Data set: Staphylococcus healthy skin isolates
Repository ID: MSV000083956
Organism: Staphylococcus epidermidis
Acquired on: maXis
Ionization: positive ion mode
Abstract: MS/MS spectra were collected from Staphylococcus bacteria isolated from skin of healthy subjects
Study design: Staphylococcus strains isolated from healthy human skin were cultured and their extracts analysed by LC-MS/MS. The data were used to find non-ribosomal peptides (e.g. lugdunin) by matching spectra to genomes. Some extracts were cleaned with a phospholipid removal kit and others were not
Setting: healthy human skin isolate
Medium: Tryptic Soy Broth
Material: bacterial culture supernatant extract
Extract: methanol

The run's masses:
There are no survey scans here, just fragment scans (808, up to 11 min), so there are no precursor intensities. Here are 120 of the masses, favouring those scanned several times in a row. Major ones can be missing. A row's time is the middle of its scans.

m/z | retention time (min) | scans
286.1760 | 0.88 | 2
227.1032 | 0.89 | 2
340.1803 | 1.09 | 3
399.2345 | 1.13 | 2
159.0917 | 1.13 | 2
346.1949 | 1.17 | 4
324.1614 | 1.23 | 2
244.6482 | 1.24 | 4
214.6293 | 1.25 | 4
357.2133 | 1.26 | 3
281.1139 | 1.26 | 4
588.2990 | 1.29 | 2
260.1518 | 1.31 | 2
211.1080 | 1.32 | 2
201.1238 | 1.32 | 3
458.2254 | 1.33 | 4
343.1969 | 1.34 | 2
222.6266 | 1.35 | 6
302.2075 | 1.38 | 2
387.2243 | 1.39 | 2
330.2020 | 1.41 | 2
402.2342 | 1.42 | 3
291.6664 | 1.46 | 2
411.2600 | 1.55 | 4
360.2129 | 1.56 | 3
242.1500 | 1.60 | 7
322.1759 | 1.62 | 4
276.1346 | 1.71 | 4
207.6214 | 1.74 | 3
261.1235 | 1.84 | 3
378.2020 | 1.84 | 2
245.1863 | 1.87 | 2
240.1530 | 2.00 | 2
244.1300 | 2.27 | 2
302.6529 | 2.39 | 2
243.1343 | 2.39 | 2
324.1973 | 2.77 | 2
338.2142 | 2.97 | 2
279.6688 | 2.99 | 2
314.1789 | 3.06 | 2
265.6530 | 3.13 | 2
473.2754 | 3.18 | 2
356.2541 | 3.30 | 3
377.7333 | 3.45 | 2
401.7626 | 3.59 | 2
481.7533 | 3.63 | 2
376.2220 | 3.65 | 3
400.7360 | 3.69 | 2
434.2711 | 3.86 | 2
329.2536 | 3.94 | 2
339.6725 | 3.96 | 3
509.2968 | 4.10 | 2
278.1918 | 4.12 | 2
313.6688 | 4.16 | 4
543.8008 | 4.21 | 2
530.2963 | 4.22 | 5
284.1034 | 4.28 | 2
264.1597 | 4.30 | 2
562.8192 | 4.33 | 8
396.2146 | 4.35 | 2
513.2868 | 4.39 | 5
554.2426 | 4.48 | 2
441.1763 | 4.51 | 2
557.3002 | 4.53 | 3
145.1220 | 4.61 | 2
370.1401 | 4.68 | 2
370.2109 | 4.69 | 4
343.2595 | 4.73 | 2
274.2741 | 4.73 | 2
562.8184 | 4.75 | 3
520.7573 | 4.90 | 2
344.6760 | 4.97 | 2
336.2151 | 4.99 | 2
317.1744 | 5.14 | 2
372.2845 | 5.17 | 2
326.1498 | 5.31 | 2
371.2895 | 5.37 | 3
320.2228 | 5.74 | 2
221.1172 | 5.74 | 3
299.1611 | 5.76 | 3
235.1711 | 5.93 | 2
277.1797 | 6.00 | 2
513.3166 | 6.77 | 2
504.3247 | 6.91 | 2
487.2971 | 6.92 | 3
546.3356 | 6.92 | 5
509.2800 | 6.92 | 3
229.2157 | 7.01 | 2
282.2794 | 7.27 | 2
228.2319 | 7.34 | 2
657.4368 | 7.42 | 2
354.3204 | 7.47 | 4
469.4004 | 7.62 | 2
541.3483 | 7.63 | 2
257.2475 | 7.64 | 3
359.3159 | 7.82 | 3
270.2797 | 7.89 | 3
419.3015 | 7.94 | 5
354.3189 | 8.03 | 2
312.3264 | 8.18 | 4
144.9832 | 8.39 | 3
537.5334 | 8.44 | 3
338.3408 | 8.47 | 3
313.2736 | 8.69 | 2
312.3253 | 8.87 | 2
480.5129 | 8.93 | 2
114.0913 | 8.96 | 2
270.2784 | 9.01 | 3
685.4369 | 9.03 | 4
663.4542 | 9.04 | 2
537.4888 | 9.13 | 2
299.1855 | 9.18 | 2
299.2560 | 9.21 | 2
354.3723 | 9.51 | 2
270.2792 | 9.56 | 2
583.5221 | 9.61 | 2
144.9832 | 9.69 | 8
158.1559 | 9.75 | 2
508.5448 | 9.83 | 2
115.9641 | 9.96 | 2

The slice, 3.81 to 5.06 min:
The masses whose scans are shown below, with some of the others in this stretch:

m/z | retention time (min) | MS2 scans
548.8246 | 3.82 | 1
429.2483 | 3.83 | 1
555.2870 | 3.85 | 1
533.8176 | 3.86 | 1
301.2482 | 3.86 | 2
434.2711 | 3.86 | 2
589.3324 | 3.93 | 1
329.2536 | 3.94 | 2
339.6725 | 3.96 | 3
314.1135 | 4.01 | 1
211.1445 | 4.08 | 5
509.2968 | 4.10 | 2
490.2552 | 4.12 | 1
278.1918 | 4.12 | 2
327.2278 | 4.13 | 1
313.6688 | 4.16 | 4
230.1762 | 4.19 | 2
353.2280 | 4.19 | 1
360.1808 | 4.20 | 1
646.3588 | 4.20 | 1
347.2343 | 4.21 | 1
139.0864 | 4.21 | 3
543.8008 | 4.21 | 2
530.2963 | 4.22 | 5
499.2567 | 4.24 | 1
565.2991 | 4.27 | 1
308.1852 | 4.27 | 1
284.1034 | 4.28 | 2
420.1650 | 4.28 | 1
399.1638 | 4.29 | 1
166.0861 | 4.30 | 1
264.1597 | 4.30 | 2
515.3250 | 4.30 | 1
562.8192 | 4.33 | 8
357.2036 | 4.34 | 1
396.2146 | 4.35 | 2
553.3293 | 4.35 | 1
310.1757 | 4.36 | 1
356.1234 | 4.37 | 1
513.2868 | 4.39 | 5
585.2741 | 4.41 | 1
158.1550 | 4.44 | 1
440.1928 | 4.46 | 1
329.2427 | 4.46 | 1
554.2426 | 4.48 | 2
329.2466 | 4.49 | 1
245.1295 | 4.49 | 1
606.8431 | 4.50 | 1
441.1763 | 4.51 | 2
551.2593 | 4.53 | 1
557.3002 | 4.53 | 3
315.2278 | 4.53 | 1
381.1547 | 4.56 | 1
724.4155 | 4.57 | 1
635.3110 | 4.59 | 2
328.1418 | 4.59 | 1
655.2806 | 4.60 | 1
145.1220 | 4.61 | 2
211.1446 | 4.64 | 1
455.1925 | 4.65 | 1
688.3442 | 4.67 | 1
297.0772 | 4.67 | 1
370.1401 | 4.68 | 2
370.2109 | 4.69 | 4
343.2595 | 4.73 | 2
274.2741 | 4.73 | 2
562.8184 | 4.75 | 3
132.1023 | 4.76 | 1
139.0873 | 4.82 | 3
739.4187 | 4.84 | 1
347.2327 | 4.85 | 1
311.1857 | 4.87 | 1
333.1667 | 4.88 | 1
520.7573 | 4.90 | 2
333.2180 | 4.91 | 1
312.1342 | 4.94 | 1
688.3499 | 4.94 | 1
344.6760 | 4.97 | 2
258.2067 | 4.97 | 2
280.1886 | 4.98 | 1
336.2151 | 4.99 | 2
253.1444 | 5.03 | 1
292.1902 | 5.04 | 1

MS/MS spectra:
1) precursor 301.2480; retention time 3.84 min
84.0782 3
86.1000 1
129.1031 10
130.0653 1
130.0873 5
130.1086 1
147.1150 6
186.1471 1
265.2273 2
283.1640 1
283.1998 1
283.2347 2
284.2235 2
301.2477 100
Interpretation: Likely formula C16H32N2O3 ([M+H]+, ion C16H33N2O3+). Confidence 0.93. Class: Carboxylic acids and derivatives.
Possible structures for C16H32N2O3 [M+H]+ (probability):
0.06 Lys-C10:0, CCCCCCCCCC(=O)NC(CCCCN)C(=O)O
0.05 C10:0 N-Acyl Lysine, CCCCCCCCCC(=O)NCCCCC(N)C(=O)O
0.89 none of these
Assigned peaks:
301.2477 precursor
284.2235 C16H30NO3+
283.2347 C16H31N2O2+
265.2273 C16H29N2O+
186.1471 C10H20NO2+
147.1150 C11H15+
130.0873 C6H12NO2+
130.0653 C9H8N+
129.1031 C6H13N2O+

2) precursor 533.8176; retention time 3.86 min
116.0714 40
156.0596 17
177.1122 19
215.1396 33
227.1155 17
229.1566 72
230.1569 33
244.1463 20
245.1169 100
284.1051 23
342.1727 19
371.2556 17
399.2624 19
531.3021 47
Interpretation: Fragments with one fitting formula: 116.0714 C5H10NO2+. Formula: undetermined. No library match.

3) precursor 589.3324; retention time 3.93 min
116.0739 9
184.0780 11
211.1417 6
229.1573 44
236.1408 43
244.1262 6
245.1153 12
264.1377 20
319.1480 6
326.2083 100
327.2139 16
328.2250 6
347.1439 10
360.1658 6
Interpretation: Likely formula C29H44N6O7 ([M+H]+, ion C29H45N6O7+). Confidence 0.79.
Assigned peaks:
360.1658 C17H22N5O4+
347.1439 C15H19N6O4+
264.1377 C18H18NO+
229.1573 C16H21O+

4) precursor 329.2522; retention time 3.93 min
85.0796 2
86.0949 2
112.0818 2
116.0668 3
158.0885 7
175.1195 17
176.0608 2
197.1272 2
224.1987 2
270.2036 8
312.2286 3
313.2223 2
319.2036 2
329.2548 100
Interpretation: Likely formula C16H32N4O3 ([M+H]+, ion C16H33N4O3+). Confidence 0.75. Class: Carboxylic acids and derivatives.
Possible structures for C16H32N4O3 [M+H]+ (probability):
0.09 C10:0 N-Acyl Arginine, CCCCCCCCCC(=O)NC(CCCNC(=N)N)C(=O)O (in silico)
0.91 none of these
Assigned peaks:
329.2548 precursor
313.2223 C15H29N4O3+
312.2286 C16H30N3O3+
270.2036 C15H28NO3+
224.1987 C14H26NO+
197.1272 C10H17N2O2+
175.1195 C6H15N4O2+
86.0949 C5H12N+

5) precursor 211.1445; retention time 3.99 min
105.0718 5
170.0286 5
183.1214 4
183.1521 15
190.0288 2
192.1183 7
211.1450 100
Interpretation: Best ion formula, uncertain: C11H19N2O2+. A better scan would help confirm this.

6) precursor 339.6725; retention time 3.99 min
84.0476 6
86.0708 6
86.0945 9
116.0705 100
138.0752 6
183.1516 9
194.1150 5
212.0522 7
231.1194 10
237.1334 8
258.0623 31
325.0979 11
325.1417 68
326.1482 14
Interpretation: Fragments with one fitting formula: 116.0705 C5H10NO2+, 86.0945 C5H12N+. Formula: undetermined. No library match.

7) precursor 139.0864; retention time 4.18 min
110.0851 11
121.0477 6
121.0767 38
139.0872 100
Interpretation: Likely formula C7H10N2O ([M+H]+, ion C7H11N2O+). Confidence 0.90.
Possible structures for C7H10N2O [M+H]+ (probability):
0.08 (5-cyclopropyl-1H-imidazol-2-yl)methanol, OCc1ncc(C2CC2)[nH]1
0.05 (2-cyclopropyl-1H-imidazol-5-yl)methanol, OCc1cnc(C2CC2)[nH]1
0.87 none of these
Assigned peaks:
139.0872 precursor
121.0767 C7H9N2+

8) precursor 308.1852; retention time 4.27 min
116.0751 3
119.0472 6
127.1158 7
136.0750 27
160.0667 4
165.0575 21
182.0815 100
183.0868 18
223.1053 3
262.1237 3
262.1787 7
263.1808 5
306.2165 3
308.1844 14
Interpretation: C17H25NO4, [M+H]+: Tyr-C8:0 or an isomer (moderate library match). CCCCCCCC(=O)NC(Cc1ccc(O)cc1)C(=O)O. (Organic acids and derivatives > Carboxylic acids and derivatives).
Assigned peaks:
308.1844 precursor
262.1787 C16H24NO2+
182.0815 C9H12NO3+
136.0750 C8H10NO+
119.0472 C8H7O+

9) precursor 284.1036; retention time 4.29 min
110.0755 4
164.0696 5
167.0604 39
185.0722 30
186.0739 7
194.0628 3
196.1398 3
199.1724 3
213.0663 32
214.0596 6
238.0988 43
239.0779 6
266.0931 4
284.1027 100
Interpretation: Likely formula C15H13N3O3 ([M+H]+, ion C15H14N3O3+). Confidence 0.94.
Possible structures for C15H13N3O3 [M+H]+ (probability):
0.29 2-(9H-pyrido[3,4-b]indole-3-carbonylamino)propanoic acid, CC(NC(=O)c1cc2c(cn1)[nH]c1ccccc12)C(=O)O
0.15 CC(NC(=O)c1nccc2c1[nH]c1ccccc12)C(=O)O (in silico)
0.56 none of these
Assigned peaks:
284.1027 precursor
266.0931 C15H12N3O2+
238.0988 C14H12N3O+
214.0596 C11H8N3O2+
213.0663 C12H9N2O2+
185.0722 C11H9N2O+
167.0604 C11H7N2+
164.0696 C9H10NO2+

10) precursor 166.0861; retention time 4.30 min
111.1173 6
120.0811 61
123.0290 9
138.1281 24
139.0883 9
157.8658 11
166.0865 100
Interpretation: Likely formula C9H11NO2 ([M+H]+, ion C9H12NO2+). Confidence 0.98.
Possible structures for C9H11NO2 [M+H]+ (probability):
0.17 Phenylalanine, NC(Cc1ccccc1)C(=O)O
0.83 none of these
Assigned peaks:
166.0865 precursor
120.0811 C8H10N+

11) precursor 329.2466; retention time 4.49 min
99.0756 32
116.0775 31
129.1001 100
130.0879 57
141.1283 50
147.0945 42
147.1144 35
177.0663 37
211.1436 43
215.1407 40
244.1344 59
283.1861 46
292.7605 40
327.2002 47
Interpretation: Best ion formula, uncertain: C17H33N2O4+. A better scan would help confirm this.

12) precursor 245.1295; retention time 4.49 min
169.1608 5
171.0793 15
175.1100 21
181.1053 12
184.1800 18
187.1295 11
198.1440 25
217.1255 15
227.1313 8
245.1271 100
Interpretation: Best ion formula, uncertain: C14H17N2O2+. A better scan would help confirm this.

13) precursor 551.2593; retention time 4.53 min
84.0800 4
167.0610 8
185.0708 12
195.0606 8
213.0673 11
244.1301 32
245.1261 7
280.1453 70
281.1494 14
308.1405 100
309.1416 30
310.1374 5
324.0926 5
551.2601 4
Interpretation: Likely formula C28H34N6O6 ([M+H]+, ion C28H35N6O6+). Confidence 0.90. Class: Carboxylic acids and derivatives.
Assigned peaks:
551.2601 precursor
324.0926 C12H14N5O6+
310.1374 C14H20N3O5+
280.1453 C17H18N3O+
185.0708 C11H9N2O+
167.0610 C11H7N2+

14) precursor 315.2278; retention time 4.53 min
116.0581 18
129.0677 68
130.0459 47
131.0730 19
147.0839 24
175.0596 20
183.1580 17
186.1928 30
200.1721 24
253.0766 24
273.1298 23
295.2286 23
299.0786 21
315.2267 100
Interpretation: Best ion formula, uncertain: C16H31N2O4+. A better scan would help confirm this. Some main peaks are unassigned, so the spectrum may be mixed.

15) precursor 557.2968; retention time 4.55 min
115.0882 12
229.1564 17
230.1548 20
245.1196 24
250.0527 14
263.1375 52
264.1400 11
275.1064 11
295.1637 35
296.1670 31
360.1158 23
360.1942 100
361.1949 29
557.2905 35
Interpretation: Likely formula C29H40N4O7 ([M+H]+, ion C29H41N4O7+). A better scan would help confirm this. Confidence 0.73.
Assigned peaks:
557.2905 precursor
360.1158 C17H18N3O6+
275.1064 C19H15O2+
230.1548 C15H20NO+
115.0882 C5H11N2O+

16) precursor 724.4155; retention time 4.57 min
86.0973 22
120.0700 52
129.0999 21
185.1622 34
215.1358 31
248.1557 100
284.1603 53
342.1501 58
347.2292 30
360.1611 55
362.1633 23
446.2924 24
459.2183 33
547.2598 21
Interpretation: Fragments with one fitting formula: 86.0973 C5H12N+. Often a marker: 86.0973 (leucine or isoleucine immonium); isomers are possible. Formula: undetermined. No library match.

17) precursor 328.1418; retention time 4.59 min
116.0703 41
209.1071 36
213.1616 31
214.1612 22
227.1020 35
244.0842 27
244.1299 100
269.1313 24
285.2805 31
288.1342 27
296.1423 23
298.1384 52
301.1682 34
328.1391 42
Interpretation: Fragments with one fitting formula: 116.0703 C5H10NO2+. Formula: undetermined. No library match.

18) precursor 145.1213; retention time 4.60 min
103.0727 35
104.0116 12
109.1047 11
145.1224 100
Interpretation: Best ion formula, uncertain: C8H17O2+.

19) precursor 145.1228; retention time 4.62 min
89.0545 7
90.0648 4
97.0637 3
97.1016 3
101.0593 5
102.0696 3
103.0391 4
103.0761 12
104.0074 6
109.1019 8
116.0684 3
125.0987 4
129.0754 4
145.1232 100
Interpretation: Likely formula C8H16O2 ([M+H]+, ion C8H17O2+).

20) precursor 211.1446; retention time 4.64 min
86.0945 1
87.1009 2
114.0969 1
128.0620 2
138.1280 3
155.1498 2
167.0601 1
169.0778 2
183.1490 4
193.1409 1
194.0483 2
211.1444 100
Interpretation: [M+H]+ of C11H18N2O2; a weak lead is Cyclo(proline-leucine), CC(C)CC1NC(=O)C2CCCN2C1=O or something close to it.

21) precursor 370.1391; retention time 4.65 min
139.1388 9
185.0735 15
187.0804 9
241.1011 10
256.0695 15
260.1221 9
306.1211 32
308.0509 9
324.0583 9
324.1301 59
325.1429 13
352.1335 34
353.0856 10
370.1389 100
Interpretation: Losses from the precursor: CH2O2 + H2O to 306.1211. Formula: undetermined. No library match.

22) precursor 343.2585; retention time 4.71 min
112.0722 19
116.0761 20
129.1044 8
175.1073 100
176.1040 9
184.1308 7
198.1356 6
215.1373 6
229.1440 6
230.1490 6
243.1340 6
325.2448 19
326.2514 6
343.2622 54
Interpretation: Best ion formula, uncertain: C18H35N2O4+. A better scan would help confirm this. Confidence 0.71.
Assigned peaks:
343.2622 precursor
325.2448 C18H33N2O3+
243.1340 C11H19N2O4+
229.1440 C12H21O4+
215.1373 C10H19N2O3+
184.1308 C10H18NO2+
175.1073 C7H15N2O3+

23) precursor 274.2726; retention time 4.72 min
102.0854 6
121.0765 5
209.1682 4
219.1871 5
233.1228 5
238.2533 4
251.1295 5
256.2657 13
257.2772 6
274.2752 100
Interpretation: Best ion formula, uncertain: C16H36NO2+.

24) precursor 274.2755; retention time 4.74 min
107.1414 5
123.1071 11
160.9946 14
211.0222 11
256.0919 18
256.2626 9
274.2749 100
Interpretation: Best ion formula, uncertain: C16H36NO2+. A better scan would help confirm this.

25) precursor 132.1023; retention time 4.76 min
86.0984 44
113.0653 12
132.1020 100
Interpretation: Composition C6H14NO2+; not identified further. A better scan would help confirm this.

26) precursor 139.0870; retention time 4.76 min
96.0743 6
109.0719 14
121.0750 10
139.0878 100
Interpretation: Composition C7H11N2O+; not identified further. A better scan would help confirm this.

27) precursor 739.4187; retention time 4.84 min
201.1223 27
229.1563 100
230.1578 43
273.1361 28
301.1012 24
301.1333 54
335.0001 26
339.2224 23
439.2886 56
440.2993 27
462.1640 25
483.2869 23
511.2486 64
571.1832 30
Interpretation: Best ion formula, uncertain: C37H55N8O8+. A better scan would help confirm this. Confidence 0.63.

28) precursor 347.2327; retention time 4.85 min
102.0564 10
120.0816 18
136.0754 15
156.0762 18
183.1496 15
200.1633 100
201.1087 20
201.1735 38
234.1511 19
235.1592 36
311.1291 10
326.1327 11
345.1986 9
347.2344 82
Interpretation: Losses from the precursor: C6H10O4 to 201.1735. Fragments with one fitting formula: 102.0564 C4H8NO2+. Formula: undetermined. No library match.

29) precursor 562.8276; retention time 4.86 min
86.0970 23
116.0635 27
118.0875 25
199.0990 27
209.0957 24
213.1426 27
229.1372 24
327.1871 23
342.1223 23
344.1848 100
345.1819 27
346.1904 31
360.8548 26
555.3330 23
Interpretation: Fragments with one fitting formula: 118.0875 C5H12NO2+, 86.0970 C5H12N+. Often a marker: 86.0970 (leucine or isoleucine immonium); isomers are possible. Formula: undetermined. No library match.

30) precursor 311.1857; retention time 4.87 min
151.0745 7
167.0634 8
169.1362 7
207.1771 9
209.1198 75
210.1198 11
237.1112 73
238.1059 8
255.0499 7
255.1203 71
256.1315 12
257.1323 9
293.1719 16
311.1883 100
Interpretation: Best ion formula, uncertain: C17H27O5+. A better scan would help confirm this. Confidence 0.75.
Assigned peaks:
311.1883 precursor
293.1719 C17H25O4+
255.1203 C13H19O5+
237.1112 C13H17O4+
151.0745 C9H11O2+

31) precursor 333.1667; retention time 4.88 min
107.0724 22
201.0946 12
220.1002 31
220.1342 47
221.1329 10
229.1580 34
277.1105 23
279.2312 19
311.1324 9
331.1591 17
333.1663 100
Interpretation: Best ion formula, uncertain: C17H26NaO5+. Another ion of the same compound would help confirm this. Some main peaks are unassigned, so the spectrum may be mixed.

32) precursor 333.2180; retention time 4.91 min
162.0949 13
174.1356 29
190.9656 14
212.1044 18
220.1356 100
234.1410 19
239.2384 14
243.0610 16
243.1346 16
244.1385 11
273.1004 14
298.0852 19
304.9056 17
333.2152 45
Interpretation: Best ion formula, uncertain: C19H29N2O3+. A better scan would help confirm this. Some main peaks are unassigned, so the spectrum may be mixed.

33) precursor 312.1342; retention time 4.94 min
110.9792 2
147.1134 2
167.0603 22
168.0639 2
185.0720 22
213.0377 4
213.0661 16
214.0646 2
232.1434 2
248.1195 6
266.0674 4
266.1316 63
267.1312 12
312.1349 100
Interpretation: [M+H]+ of C17H17N3O3; best candidate, uncertain: CC(C)C(NC(=O)c1cc2c(cn1)[nH]c1ccccc12)C(=O)O. Confidence 0.53.
Possible structures for C17H17N3O3 [M+H]+ (probability):
0.53 CC(C)C(NC(=O)c1cc2c(cn1)[nH]c1ccccc12)C(=O)O
0.05 CC(C)C(NC(=O)c1nccc2c1[nH]c1ccccc12)C(=O)O (in silico)
0.42 none of these
Assigned peaks:
312.1349 precursor
266.1316 C16H16N3O+
248.1195 C16H14N3+
213.0661 C12H9N2O2+
185.0720 C11H9N2O+
167.0603 C11H7N2+

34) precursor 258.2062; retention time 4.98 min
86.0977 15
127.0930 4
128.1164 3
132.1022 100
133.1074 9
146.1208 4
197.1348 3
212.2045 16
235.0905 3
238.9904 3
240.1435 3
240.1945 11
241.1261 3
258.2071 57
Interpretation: Likely formula C14H27NO3 ([M+H]+, ion C14H28NO3+). A better scan would help confirm this. Confidence 0.86.
Assigned peaks:
258.2071 precursor
240.1945 C14H26NO2+
132.1022 C6H14NO2+
86.0977 C5H12N+

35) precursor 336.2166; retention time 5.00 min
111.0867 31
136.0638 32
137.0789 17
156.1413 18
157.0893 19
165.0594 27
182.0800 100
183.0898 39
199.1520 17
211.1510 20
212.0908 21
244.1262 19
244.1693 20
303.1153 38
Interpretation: Best ion formula, uncertain: C19H30NO4+.

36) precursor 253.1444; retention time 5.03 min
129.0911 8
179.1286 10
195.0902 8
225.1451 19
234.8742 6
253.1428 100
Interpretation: Composition C14H21O4+; not identified further. A better scan would help confirm this.

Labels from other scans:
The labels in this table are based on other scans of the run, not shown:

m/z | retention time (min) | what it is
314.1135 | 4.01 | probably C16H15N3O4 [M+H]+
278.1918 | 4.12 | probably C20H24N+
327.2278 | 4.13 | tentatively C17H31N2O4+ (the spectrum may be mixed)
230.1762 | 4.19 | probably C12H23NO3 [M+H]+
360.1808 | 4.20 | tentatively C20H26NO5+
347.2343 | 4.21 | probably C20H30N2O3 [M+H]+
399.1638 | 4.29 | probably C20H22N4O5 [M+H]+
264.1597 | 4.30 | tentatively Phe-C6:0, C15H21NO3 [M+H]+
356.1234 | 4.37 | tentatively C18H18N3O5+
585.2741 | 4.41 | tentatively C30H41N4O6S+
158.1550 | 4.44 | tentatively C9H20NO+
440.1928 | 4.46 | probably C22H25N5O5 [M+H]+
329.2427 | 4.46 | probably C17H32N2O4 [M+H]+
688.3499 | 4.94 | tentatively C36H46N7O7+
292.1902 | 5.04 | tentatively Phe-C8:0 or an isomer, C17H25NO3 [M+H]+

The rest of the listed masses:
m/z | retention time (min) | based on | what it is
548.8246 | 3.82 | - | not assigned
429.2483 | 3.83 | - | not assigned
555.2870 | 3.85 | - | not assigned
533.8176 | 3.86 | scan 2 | not assigned
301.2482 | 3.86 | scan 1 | probably C16H32N2O3 [M+H]+
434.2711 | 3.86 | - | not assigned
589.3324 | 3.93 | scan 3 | probably C29H44N6O7 [M+H]+
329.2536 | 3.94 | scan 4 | probably C16H32N4O3 [M+H]+
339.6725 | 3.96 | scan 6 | not assigned
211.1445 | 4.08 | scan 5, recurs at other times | tentatively C11H19N2O2+ (perhaps background, or a peak's tail)
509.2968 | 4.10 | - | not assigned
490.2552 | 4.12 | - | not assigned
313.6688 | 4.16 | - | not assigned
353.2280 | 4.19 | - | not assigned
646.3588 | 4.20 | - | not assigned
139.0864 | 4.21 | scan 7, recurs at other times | probably C7H10N2O [M+H]+ (perhaps background, or a peak's tail)
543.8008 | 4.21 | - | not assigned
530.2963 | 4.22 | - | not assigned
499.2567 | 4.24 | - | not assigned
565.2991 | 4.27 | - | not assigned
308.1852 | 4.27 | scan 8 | tentatively Tyr-C8:0 or an isomer, C17H25NO4 [M+H]+
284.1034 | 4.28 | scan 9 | probably C15H13N3O3 [M+H]+
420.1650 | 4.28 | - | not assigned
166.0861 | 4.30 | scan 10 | probably C9H11NO2 [M+H]+
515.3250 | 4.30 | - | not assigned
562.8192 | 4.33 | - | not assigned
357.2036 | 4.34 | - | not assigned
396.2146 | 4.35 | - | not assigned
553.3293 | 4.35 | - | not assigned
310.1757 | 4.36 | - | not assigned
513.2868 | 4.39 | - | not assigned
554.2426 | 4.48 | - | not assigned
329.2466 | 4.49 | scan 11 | tentatively C17H33N2O4+
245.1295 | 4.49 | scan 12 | tentatively C14H17N2O2+
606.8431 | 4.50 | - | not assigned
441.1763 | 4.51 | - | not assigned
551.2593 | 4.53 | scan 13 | probably C28H34N6O6 [M+H]+
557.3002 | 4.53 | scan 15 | probably C29H40N4O7 [M+H]+
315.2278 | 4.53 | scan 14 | tentatively C16H31N2O4+ (the spectrum may be mixed)
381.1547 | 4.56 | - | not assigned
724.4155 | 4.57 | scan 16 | not assigned
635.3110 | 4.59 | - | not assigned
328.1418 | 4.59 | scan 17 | not assigned
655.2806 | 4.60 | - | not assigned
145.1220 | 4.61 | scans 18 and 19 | probably C8H16O2 [M+H]+
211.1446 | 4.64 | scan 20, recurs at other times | tentatively Cyclo(proline-leucine) or an isomer, C11H18N2O2 [M+H]+ (perhaps background, or a peak's tail)
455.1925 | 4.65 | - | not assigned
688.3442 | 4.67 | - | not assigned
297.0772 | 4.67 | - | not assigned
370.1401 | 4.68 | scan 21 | not assigned
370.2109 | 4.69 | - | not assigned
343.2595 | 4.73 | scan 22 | tentatively C18H35N2O4+
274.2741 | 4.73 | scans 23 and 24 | tentatively C16H36NO2+
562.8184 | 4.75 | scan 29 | not assigned
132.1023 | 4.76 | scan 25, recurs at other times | probably C6H14NO2+ (perhaps background, or a peak's tail)
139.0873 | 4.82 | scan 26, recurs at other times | probably C7H11N2O+ (perhaps background, or a peak's tail)
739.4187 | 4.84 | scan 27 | tentatively C37H55N8O8+
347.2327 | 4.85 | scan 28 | not assigned
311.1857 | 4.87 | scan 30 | tentatively C17H27O5+
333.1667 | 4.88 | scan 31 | tentatively C17H26NaO5+ (the spectrum may be mixed)
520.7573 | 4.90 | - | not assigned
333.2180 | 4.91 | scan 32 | tentatively C19H29N2O3+ (the spectrum may be mixed)
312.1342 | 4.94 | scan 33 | tentatively CC(C)C(NC(=O)c1cc2c(cn1)[nH]c1ccccc12)C(=O)O, C17H17N3O3 [M+H]+
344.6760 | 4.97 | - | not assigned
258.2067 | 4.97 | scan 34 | probably C14H27NO3 [M+H]+
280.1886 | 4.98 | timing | probably [M+Na]+ of the molecule that gives 258.2067 (C14H27NO3)
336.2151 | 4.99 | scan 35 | tentatively C19H30NO4+
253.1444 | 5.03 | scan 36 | probably C14H21O4+

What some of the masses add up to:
- At 4.97 min, 2 masses probably come from one molecule, C14H27NO3: 258.2067 [M+H]+ and 280.1886 [M+Na]+.